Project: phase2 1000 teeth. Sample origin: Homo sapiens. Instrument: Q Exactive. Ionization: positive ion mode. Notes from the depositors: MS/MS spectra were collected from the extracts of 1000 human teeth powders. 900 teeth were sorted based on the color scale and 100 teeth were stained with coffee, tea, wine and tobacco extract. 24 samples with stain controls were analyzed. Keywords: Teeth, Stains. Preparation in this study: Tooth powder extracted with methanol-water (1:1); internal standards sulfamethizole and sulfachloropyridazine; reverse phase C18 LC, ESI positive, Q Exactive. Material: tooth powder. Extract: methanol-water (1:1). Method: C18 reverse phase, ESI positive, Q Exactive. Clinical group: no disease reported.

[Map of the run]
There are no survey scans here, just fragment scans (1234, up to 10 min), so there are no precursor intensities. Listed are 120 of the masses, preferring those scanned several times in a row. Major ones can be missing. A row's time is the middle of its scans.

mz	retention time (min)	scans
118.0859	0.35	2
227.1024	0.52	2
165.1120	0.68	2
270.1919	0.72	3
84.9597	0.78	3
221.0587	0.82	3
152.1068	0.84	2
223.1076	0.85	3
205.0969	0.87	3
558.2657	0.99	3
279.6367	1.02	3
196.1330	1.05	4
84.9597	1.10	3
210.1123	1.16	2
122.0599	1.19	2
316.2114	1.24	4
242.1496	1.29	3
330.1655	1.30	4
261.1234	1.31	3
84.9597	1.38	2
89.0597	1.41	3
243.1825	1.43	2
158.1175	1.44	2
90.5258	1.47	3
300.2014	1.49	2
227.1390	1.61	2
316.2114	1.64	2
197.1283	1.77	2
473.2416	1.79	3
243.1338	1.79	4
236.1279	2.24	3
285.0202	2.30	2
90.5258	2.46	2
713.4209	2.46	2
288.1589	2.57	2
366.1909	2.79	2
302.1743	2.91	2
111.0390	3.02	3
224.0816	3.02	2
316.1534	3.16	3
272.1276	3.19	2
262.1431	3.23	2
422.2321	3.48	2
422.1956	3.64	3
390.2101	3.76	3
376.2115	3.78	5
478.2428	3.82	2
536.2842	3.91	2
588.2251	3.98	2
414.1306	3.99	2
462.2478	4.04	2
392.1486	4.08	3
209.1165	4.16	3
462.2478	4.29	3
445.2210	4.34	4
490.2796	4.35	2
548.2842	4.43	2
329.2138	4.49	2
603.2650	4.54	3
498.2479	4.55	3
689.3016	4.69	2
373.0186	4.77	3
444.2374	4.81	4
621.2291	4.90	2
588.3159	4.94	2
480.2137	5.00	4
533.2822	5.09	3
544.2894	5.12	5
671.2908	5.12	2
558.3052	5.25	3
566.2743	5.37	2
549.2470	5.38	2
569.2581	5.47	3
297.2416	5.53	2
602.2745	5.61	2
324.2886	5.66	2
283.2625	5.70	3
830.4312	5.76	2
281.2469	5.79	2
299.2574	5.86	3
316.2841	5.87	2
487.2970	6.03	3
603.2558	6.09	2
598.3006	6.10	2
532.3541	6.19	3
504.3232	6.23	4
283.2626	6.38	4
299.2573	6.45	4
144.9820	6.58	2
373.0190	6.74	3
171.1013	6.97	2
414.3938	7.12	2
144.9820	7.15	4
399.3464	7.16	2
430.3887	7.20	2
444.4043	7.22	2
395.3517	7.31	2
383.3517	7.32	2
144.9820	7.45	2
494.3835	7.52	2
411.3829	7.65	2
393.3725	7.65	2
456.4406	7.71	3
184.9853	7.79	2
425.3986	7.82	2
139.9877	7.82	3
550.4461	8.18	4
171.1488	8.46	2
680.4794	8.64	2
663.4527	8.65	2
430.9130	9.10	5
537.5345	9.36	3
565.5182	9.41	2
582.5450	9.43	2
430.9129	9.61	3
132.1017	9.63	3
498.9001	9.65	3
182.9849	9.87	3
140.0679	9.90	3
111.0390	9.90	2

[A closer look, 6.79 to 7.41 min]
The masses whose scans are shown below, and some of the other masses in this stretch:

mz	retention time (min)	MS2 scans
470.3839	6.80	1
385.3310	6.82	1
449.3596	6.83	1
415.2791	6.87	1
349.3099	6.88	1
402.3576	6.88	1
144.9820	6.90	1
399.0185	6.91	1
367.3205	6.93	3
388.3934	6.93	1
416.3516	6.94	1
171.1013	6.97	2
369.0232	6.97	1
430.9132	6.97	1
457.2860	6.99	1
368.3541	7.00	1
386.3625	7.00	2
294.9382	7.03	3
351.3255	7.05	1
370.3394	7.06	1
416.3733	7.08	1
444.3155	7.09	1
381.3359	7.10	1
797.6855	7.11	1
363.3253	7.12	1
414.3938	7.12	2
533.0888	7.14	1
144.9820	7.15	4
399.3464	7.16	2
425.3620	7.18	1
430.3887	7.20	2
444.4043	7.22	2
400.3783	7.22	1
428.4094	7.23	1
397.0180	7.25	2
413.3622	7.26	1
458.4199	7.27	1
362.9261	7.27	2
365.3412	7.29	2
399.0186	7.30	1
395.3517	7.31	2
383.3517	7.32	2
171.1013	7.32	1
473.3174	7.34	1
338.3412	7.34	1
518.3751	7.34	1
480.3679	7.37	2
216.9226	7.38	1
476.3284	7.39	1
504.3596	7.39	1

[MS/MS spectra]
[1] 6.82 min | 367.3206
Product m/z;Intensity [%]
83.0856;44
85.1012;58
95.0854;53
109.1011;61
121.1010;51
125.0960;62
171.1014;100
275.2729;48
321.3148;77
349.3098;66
Ion formula C23H43O3+; adduct and structure open.
Peak assignments:
- 83.0856: C6H11+
- 85.1012: C6H13+
- 95.0854: C7H11+
- 109.1011: C8H13+
- 121.1010: C9H13+
- 125.0960: C8H13O+
- 171.1014: C9H15O3+
- 275.2729: C20H35+ (loss of C3H8O3)
- 321.3148: C22H41O+ (loss of CH2O2)
- 349.3098: C23H41O2+ (loss of H2O)

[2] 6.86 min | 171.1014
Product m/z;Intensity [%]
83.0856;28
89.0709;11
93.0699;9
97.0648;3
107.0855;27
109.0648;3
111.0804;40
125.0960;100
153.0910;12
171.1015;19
Ion formula C9H15O3+; adduct and structure open. Likely class: Lactones.
Peak assignments:
- 83.0856: C6H11+ (loss of C3H4O3)
- 93.0699: C7H9+ (loss of C2H6O3)
- 107.0855: C8H11+ (loss of CH2O2 + H2O)
- 111.0804: C7H11O+ (loss of C2H4O2)
- 125.0960: C8H13O+ (loss of CH2O2)
- 153.0910: C9H13O2+ (loss of H2O)
- 171.1015: precursor

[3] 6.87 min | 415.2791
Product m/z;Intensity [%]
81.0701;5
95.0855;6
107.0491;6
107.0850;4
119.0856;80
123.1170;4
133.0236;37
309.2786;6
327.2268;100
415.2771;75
Low-mass fragments fit 119.0856 C9H11+, 107.0491 C7H7O+, 95.0855 C7H11+, 81.0701 C6H9+. No formula scored well. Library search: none.

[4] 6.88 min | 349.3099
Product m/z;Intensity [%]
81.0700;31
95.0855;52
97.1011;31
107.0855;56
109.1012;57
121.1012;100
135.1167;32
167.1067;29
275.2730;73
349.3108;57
Ion formula C23H41O2+; adduct and structure open.
Peak assignments:
- 81.0700: C6H9+
- 95.0855: C7H11+
- 97.1011: C7H13+
- 107.0855: C8H11+
- 109.1012: C8H13+
- 121.1012: C9H13+
- 135.1167: C10H15+
- 167.1067: C10H15O2+
- 275.2730: C20H35+ (loss of C3H6O2)
- 349.3108: precursor

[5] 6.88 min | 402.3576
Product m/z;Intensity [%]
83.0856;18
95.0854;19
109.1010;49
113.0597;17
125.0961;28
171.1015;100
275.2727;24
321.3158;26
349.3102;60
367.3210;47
Likely formula C23H44O4 ([M+NH4]+, ion C23H48NO4+).
Peak assignments:
- 83.0856: C6H11+
- 95.0854: C7H11+
- 109.1010: C8H13+
- 113.0597: C6H9O2+
- 125.0961: C8H13O+
- 171.1015: C9H15O3+
- 275.2727: C20H35+
- 321.3158: C22H41O+
- 349.3102: C23H41O2+ (loss of 2 H2O + NH3)
- 367.3210: C23H43O3+ (loss of H2O + NH3)

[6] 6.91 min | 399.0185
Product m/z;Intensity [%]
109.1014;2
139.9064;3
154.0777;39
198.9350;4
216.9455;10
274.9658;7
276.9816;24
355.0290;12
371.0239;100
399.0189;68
Neutral losses: CO to 371.0239, CO2 to 355.0290. Tentative formulas, best first: C15H16BrN2O6+, score 0.12. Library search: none.

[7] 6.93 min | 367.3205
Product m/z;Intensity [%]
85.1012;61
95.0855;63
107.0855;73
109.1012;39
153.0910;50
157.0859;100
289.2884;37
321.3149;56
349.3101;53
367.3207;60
Elutes with scan 5, and together they fit one molecule, C23H44O4, as [M+NH4]+ there and [M+H-H2O]+ here. The ion is then C23H43O3+.
Peak assignments:
- 85.1012: C6H13+
- 95.0855: C7H11+
- 107.0855: C8H11+
- 109.1012: C8H13+
- 153.0910: C9H13O2+
- 157.0859: C8H13O3+
- 289.2884: C21H37+ (loss of C2H6O3)
- 321.3149: C22H41O+ (loss of CH2O2)
- 349.3101: C23H41O2+ (loss of H2O)
- 367.3207: precursor

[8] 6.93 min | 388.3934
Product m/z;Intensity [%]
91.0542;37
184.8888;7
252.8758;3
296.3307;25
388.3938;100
N-Benzyldimethylstearyl ammonium, CCCCCCCCCCCCCCCCCC[N+](C)(C)Cc1ccccc1 or a close isomer (C27H50N, [M]+). Likely class: Benzene and substituted derivatives.
Peak assignments:
- 91.0542: C7H7+
- 296.3307: C20H42N+ (loss of C7H8)
- 388.3938: precursor

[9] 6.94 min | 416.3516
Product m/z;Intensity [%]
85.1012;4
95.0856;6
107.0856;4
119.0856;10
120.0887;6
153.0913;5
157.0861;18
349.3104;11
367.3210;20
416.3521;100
Tentative composition C27H46NO2+.
Peak assignments:
- 85.1012: C6H13+
- 95.0856: C7H11+
- 107.0856: C8H11+
- 119.0856: C9H11+
- 153.0913: C9H13O2+
- 349.3104: C23H41O2+ (loss of C4H5N)
- 416.3521: precursor

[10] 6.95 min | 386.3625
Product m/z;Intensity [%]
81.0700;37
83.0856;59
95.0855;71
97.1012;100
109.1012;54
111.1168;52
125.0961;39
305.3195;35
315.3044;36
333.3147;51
Tentative composition C23H48NO3+.
Peak assignments:
- 81.0700: C6H9+
- 83.0856: C6H11+
- 95.0855: C7H11+
- 97.1012: C7H13+
- 109.1012: C8H13+
- 111.1168: C8H15+
- 125.0961: C8H13O+
- 305.3195: C22H41+
- 315.3044: C23H39+
- 333.3147: C23H41O+ (loss of 2 H2O + NH3)

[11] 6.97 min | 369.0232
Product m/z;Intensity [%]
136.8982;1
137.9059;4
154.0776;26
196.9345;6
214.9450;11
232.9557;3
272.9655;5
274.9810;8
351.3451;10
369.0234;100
Likely inorganic or metal-containing ion.

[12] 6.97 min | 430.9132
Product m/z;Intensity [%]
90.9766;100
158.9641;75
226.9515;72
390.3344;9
Likely salt cluster ion.

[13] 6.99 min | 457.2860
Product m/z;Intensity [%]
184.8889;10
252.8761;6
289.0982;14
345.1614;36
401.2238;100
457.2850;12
Likely formula C28H41O3P ([M+H]+, ion C28H42O3P+).
Possible structures for C28H41O3P [M+H]+ (probability):
- CC(C)(C)c1cc(C(C)(C)C)c2op(O)oc3c(C(C)(C)C)cc(C(C)(C)C)cc3c2c1 27%
- none of these 73%
Peak assignments:
- 289.0982: C16H18O3P+
- 345.1614: C20H26O3P+
- 401.2238: C24H34O3P+ (loss of C4H8)
- 457.2850: precursor

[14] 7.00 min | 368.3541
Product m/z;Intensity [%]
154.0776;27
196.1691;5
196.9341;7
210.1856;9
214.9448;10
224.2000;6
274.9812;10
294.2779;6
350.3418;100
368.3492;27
Likely formula C23H45NO2 ([M+H]+, ion C23H46NO2+).
Peak assignments:
- 196.1691: C12H22NO+
- 210.1856: C13H24NO+
- 224.2000: C14H26NO+
- 294.2779: C19H36NO+ (loss of C4H10O)
- 350.3418: C23H44NO+ (loss of H2O)
- 368.3492: precursor

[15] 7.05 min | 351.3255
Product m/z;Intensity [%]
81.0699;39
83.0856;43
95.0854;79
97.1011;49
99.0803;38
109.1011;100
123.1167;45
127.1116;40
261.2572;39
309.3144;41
Ion formula C23H43O2+; adduct and structure open.
Peak assignments:
- 81.0699: C6H9+
- 83.0856: C6H11+
- 95.0854: C7H11+
- 97.1011: C7H13+
- 99.0803: C6H11O+
- 109.1011: C8H13+
- 123.1167: C9H15+
- 127.1116: C8H15O+
- 261.2572: C19H33+ (loss of C4H10O2)
- 309.3144: C21H41O+ (loss of C2H2O)

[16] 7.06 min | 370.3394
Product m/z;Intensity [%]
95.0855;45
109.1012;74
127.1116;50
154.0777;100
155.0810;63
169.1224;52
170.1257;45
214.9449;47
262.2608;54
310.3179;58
Tentative composition C23H45O3+. The selected precursor is its M+1 isotope peak.

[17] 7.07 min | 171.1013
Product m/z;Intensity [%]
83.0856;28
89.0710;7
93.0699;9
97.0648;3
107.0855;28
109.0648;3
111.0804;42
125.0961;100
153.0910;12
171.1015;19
Ion formula C9H15O3+; adduct and structure open. Likely class: Lactones.
Peak assignments:
- 83.0856: C6H11+ (loss of C3H4O3)
- 93.0699: C7H9+ (loss of C2H6O3)
- 107.0855: C8H11+ (loss of CH2O2 + H2O)
- 111.0804: C7H11O+ (loss of C2H4O2)
- 125.0961: C8H13O+ (loss of CH2O2)
- 153.0910: C9H13O2+ (loss of H2O)
- 171.1015: precursor

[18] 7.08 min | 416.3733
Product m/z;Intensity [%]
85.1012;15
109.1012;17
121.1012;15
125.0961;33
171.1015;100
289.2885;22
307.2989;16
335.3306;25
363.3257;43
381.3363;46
Likely formula C24H46O4 ([M+NH4]+, ion C24H50NO4+).
Peak assignments:
- 85.1012: C6H13+
- 109.1012: C8H13+
- 121.1012: C9H13+
- 125.0961: C8H13O+
- 171.1015: C9H15O3+
- 289.2885: C21H37+
- 307.2989: C21H39O+
- 335.3306: C23H43O+
- 363.3257: C24H43O2+ (loss of 2 H2O + NH3)
- 381.3363: C24H45O3+ (loss of H2O + NH3)

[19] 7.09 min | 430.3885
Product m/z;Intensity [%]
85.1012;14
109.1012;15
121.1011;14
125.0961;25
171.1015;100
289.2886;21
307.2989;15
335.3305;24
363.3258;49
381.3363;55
Likely formula C25H48O4 ([M+NH4]+, ion C25H52NO4+).
Peak assignments:
- 85.1012: C6H13+
- 109.1012: C8H13+
- 121.1011: C9H13+
- 125.0961: C8H13O+
- 171.1015: C9H15O3+
- 335.3305: C23H43O+
- 363.3258: C24H43O2+
- 381.3363: C24H45O3+

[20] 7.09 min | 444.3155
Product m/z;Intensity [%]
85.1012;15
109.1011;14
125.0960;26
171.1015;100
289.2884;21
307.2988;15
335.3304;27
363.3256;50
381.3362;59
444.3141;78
Tentative formulas, best first: C24H46NO4S+, score 0.58. If right, neutral C24H45NO4S, [M+H]+. Assuming C24H46NO4S+: assigned product ions: 381.3362 C24H45O3+, 363.3256 C24H43O2+, 335.3304 C23H43O+, 307.2988 C21H39O+, 289.2884 C21H37+, 171.1015 C9H15O3+, 125.0960 C8H13O+, 109.1011 C8H13+, 85.1012 C6H13+. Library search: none.

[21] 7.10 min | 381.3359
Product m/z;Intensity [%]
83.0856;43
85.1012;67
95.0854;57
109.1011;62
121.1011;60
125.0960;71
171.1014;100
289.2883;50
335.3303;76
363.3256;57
Appears at about the same time as scan 18, and together they fit one molecule, C24H46O4, as [M+NH4]+ there and [M+H-H2O]+ here. That would make the ion C24H45O3+.
Peak assignments:
- 83.0856: C6H11+
- 85.1012: C6H13+
- 95.0854: C7H11+
- 109.1011: C8H13+
- 121.1011: C9H13+
- 125.0960: C8H13O+
- 171.1014: C9H15O3+
- 289.2883: C21H37+ (loss of C3H8O3)
- 335.3303: C23H43O+ (loss of CH2O2)
- 363.3256: C24H43O2+ (loss of H2O)

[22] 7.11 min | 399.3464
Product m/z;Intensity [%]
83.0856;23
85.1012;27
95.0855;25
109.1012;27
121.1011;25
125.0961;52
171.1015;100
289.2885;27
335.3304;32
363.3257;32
Ion formula C24H47O4+; adduct and structure open.
Peak assignments:
- 83.0856: C6H11+
- 85.1012: C6H13+
- 95.0855: C7H11+
- 109.1012: C8H13+
- 121.1011: C9H13+
- 125.0961: C8H13O+
- 171.1015: C9H15O3+
- 289.2885: C21H37+
- 335.3304: C23H43O+ (loss of CH2O2 + H2O)
- 363.3257: C24H43O2+ (loss of 2 H2O)

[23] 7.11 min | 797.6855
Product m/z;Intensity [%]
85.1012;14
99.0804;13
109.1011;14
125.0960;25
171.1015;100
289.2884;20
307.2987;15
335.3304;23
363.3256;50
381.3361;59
Comes out with scan 18, and the two masses fit one molecule, C24H46O4, as [M+NH4]+ there and [2M+H]+ here. The ion is then C48H93O8+.
Peak assignments:
- 85.1012: C6H13+
- 99.0804: C6H11O+
- 109.1011: C8H13+
- 125.0960: C8H13O+
- 171.1015: C9H15O3+
- 289.2884: C21H37+
- 307.2987: C21H39O+
- 335.3304: C23H43O+
- 363.3256: C24H43O2+
- 381.3361: C24H45O3+

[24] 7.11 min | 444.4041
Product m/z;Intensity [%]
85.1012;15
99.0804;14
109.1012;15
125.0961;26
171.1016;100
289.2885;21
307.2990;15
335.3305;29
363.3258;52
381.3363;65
Likely formula C26H50O4 ([M+NH4]+, ion C26H54NO4+).
Peak assignments:
- 85.1012: C6H13+
- 99.0804: C6H11O+
- 109.1012: C8H13+
- 125.0961: C8H13O+
- 171.1016: C9H15O3+
- 335.3305: C23H43O+
- 363.3258: C24H43O2+
- 381.3363: C24H45O3+

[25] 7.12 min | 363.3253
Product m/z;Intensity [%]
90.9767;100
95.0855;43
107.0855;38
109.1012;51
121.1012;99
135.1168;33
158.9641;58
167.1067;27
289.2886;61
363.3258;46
Appears at about the same time as scan 18, and together they fit one molecule, C24H46O4, as [M+NH4]+ there and [M+H-2H2O]+ here. That would make the ion C24H43O2+.
Peak assignments:
- 95.0855: C7H11+
- 107.0855: C8H11+
- 109.1012: C8H13+
- 121.1012: C9H13+
- 135.1168: C10H15+
- 167.1067: C10H15O2+
- 289.2886: C21H37+ (loss of C3H6O2)
- 363.3258: precursor

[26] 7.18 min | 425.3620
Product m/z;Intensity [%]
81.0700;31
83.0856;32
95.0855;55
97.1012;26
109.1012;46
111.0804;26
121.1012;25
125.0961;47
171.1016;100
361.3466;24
Ion formula C26H49O4+; adduct and structure open.
Peak assignments:
- 81.0700: C6H9+
- 83.0856: C6H11+
- 95.0855: C7H11+
- 97.1012: C7H13+
- 109.1012: C8H13+
- 111.0804: C7H11O+
- 121.1012: C9H13+
- 125.0961: C8H13O+
- 171.1016: C9H15O3+
- 361.3466: C25H45O+ (loss of CH2O2 + H2O)

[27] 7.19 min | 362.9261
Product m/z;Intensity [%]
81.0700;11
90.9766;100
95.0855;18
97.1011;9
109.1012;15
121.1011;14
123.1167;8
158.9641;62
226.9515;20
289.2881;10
Likely salt cluster ion. This scan alone may not settle the call.

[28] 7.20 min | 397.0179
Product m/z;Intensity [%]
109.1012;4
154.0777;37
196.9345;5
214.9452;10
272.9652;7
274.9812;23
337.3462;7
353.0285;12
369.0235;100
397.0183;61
Neutral losses: CO to 369.0235, CO2 to 353.0285. Tentative formulas, best first: C19H14BrN2O3+, score 0.30. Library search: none.

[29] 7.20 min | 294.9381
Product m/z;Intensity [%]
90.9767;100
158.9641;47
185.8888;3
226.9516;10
Likely salt cluster ion.

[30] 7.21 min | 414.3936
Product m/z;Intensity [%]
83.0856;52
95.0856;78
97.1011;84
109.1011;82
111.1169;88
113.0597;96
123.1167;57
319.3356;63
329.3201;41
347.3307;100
Likely formula C25H48O3 ([M+NH4]+, ion C25H52NO3+).
Peak assignments:
- 83.0856: C6H11+
- 95.0856: C7H11+
- 97.1011: C7H13+
- 109.1011: C8H13+
- 111.1169: C8H15+
- 113.0597: C6H9O2+
- 123.1167: C9H15+
- 319.3356: C23H43+
- 329.3201: C24H41+
- 347.3307: C24H43O+

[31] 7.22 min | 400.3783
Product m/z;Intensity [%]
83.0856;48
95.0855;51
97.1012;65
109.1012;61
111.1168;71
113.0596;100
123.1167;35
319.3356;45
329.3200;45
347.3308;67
Likely formula C24H46O3 ([M+NH4]+, ion C24H50NO3+).
Possible structures for C24H46O3 [M+NH4]+ (probability):
- CC(C)CCCC(C)CCCC(C)CCCC1CCC(C(C)C(=O)O)OC1 37%
- none of these 63%
Peak assignments:
- 83.0856: C6H11+
- 95.0855: C7H11+
- 97.1012: C7H13+
- 109.1012: C8H13+
- 111.1168: C8H15+
- 113.0596: C6H9O2+
- 123.1167: C9H15+
- 319.3356: C23H43+
- 329.3200: C24H41+
- 347.3308: C24H43O+ (loss of 2 H2O + NH3)

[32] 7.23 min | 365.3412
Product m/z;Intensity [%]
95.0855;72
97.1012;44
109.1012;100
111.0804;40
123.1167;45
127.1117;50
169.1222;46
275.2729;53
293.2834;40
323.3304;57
Comes out with scan 31, and together they fit one molecule, C24H46O3, as [M+NH4]+ there and [M+H-H2O]+ here. So this ion is probably C24H45O2+.
Peak assignments:
- 95.0855: C7H11+
- 97.1012: C7H13+
- 109.1012: C8H13+
- 111.0804: C7H11O+
- 123.1167: C9H15+
- 127.1117: C8H15O+
- 169.1222: C10H17O2+
- 275.2729: C20H35+ (loss of C4H10O2)
- 293.2834: C20H37O+ (loss of C4H8O)
- 323.3304: C22H43O+ (loss of C2H2O)

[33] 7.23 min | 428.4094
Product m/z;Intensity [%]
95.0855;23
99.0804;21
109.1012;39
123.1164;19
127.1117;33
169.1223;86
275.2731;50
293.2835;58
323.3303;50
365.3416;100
Likely formula C26H50O3 ([M+NH4]+, ion C26H54NO3+).
Peak assignments:
- 95.0855: C7H11+
- 99.0804: C6H11O+
- 109.1012: C8H13+
- 123.1164: C9H15+
- 127.1117: C8H15O+
- 169.1223: C10H17O2+
- 323.3303: C22H43O+
- 365.3416: C24H45O2+

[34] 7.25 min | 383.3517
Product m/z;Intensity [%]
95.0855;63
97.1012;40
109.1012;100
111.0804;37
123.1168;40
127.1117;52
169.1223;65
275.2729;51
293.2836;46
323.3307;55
Likely formula C24H46O3 ([M+H]+, ion C24H47O3+).
Peak assignments:
- 95.0855: C7H11+
- 97.1012: C7H13+
- 109.1012: C8H13+
- 111.0804: C7H11O+
- 123.1168: C9H15+
- 127.1117: C8H15O+
- 169.1223: C10H17O2+
- 293.2836: C20H37O+ (loss of C4H10O2)
- 323.3307: C22H43O+ (loss of C2H4O2)

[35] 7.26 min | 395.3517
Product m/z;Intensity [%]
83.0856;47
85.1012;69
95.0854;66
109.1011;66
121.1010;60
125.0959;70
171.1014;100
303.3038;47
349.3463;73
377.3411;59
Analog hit: FA 22:1 | [M+H]+ | delta +56.0262 | +C3H4O. Likely C25H46O3, observed as [M+H]+. The formula is firmer than the structure.
Peak assignments:
- 83.0856: C6H11+
- 85.1012: C6H13+
- 95.0854: C7H11+
- 109.1011: C8H13+
- 121.1010: C9H13+
- 125.0959: C8H13O+
- 303.3038: C22H39+ (loss of C3H8O3)
- 377.3411: C25H45O2+ (loss of H2O)

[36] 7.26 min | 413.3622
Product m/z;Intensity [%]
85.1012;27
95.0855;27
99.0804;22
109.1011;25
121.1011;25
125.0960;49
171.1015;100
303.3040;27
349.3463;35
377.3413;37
Comes out with scan 19, and together they fit one molecule, C25H48O4, as [M+NH4]+ there and [M+H]+ here. So this ion is probably C25H49O4+.
Peak assignments:
- 85.1012: C6H13+
- 95.0855: C7H11+
- 99.0804: C6H11O+
- 109.1011: C8H13+
- 121.1011: C9H13+
- 125.0960: C8H13O+
- 171.1015: C9H15O3+
- 303.3040: C22H39+
- 349.3463: C24H45O+ (loss of CH2O2 + H2O)
- 377.3413: C25H45O2+ (loss of 2 H2O)

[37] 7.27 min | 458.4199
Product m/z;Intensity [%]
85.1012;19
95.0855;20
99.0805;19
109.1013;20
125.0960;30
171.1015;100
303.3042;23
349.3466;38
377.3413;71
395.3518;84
Likely formula C27H52O4 ([M+NH4]+, ion C27H56NO4+).
Peak assignments:
- 85.1012: C6H13+
- 95.0855: C7H11+
- 99.0805: C6H11O+
- 109.1013: C8H13+
- 125.0960: C8H13O+
- 171.1015: C9H15O3+
- 349.3466: C24H45O+
- 377.3413: C25H45O2+
- 395.3518: C25H47O3+

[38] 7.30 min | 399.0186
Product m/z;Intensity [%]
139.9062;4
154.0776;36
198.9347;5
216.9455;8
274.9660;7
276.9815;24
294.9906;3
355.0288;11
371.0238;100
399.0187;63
Neutral losses: CO to 371.0238, CO2 to 355.0288. No formula scored well. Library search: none.

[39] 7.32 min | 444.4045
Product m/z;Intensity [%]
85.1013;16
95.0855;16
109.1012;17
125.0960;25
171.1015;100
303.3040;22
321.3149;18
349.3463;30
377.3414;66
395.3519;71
Likely formula C26H50O4 ([M+NH4]+, ion C26H54NO4+).
Peak assignments:
- 85.1013: C6H13+
- 95.0855: C7H11+
- 109.1012: C8H13+
- 125.0960: C8H13O+
- 171.1015: C9H15O3+
- 349.3463: C24H45O+
- 377.3414: C25H45O2+
- 395.3519: C25H47O3+

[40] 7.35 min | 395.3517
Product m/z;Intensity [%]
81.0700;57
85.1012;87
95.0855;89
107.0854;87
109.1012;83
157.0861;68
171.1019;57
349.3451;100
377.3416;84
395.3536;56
Ion formula C25H47O3+; adduct and structure open.
Peak assignments:
- 81.0700: C6H9+
- 85.1012: C6H13+
- 95.0855: C7H11+
- 107.0854: C8H11+
- 109.1012: C8H13+
- 157.0861: C8H13O3+
- 171.1019: C9H15O3+
- 349.3451: C24H45O+ (loss of CH2O2)
- 377.3416: C25H45O2+ (loss of H2O)
- 395.3536: precursor

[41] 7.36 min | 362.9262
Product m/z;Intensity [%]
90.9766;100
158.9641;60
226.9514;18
Likely salt cluster ion.

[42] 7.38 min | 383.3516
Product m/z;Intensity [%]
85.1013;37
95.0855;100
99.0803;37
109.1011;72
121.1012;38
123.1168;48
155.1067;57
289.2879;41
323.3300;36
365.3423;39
Ion formula C24H47O3+; adduct and structure open.
Peak assignments:
- 85.1013: C6H13+
- 95.0855: C7H11+
- 99.0803: C6H11O+
- 109.1011: C8H13+
- 121.1012: C9H13+
- 123.1168: C9H15+
- 155.1067: C9H15O2+
- 289.2879: C21H37+
- 323.3300: C22H43O+ (loss of C2H4O2)
- 365.3423: C24H45O2+ (loss of H2O)

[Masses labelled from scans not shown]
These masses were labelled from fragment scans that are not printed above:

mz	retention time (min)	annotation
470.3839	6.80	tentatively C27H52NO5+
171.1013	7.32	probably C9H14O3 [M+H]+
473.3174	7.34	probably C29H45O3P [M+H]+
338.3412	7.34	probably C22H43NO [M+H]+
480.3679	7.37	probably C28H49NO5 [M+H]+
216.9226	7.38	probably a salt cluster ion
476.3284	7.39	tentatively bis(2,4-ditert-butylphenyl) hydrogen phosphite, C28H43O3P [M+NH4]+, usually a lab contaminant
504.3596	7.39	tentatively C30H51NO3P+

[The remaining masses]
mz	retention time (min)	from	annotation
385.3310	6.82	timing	probably [M+H]+ of the molecule that gives 402.3576 (C23H44O4)
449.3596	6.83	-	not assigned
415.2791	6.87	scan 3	not assigned
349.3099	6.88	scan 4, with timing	probably [M+H-2H2O]+ of the molecule that gives 402.3576 (C23H44O4)
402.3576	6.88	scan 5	probably C23H44O4 [M+NH4]+
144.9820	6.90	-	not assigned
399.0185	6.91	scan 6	not assigned
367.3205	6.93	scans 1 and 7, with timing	probably [M+H-H2O]+ of the molecule that gives 402.3576 (C23H44O4)
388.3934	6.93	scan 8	N-Benzyldimethylstearyl ammonium or an isomer, C27H50N [M]+, usually a lab contaminant
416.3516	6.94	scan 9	tentatively C27H46NO2+
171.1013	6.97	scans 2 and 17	C9H15O3+
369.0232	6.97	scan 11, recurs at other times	probably an inorganic or metal-containing ion (perhaps background, or a peak's tail)
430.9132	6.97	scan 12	probably a salt cluster ion
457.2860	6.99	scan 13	probably C28H41O3P [M+H]+
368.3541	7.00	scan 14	probably C23H45NO2 [M+H]+
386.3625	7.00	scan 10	tentatively C23H48NO3+
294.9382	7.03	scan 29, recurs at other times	probably a salt cluster ion (perhaps background, or a peak's tail)
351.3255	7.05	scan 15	C23H43O2+
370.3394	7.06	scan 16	perhaps an isotope peak of C23H45O3+
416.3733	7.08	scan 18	probably C24H46O4 [M+NH4]+
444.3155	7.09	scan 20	not assigned
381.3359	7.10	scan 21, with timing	probably [M+H-H2O]+ of the molecule that gives 416.3733 (C24H46O4)
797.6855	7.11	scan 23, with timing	probably [2M+H]+ of the molecule that gives 416.3733 (C24H46O4)
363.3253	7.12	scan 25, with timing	probably [M+H-2H2O]+ of the molecule that gives 416.3733 (C24H46O4)
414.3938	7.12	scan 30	probably C25H48O3 [M+NH4]+
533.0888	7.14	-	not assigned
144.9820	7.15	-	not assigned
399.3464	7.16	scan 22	C24H47O4+
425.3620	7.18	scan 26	C26H49O4+
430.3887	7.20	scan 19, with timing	probably [M+NH4]+ of the molecule that gives 413.3622 (C25H48O4)
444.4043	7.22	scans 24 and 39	probably C26H50O4 [M+NH4]+
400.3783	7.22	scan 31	probably C24H46O3 [M+NH4]+
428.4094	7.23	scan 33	probably C26H50O3 [M+NH4]+
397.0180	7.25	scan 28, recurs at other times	not assigned (perhaps background, or a peak's tail)
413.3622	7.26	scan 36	probably C25H48O4 [M+H]+
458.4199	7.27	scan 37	probably C27H52O4 [M+NH4]+
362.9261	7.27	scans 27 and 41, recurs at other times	probably a salt cluster ion (perhaps background, or a peak's tail)
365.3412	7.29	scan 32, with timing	probably [M+H-H2O]+ of the molecule that gives 383.3517 (C24H46O3)
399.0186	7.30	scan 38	not assigned
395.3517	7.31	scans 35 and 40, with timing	probably [M+H-H2O]+ of the molecule that gives 413.3622 (C25H48O4)
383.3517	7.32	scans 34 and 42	probably C24H46O3 [M+H]+
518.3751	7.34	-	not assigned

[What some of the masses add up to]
- At 6.88 min, 4 masses probably come from one molecule, C23H44O4: 402.3576 [M+NH4]+, 385.3310 [M+H]+, 367.3205 [M+H-H2O]+ and 349.3099 [M+H-2H2O]+.
- At 7.08 min, 4 masses probably come from one molecule, C24H46O4: 416.3733 [M+NH4]+, 381.3359 [M+H-H2O]+, 363.3253 [M+H-2H2O]+ and 797.6855 [2M+H]+.
- At 7.26 min, 3 masses probably come from one molecule, C25H48O4: 413.3622 [M+H]+, 430.3887 [M+NH4]+ and 395.3517 [M+H-H2O]+.
- At 7.32 min, 2 masses probably come from one molecule, C24H46O3: 383.3517 [M+H]+ and 365.3412 [M+H-H2O]+.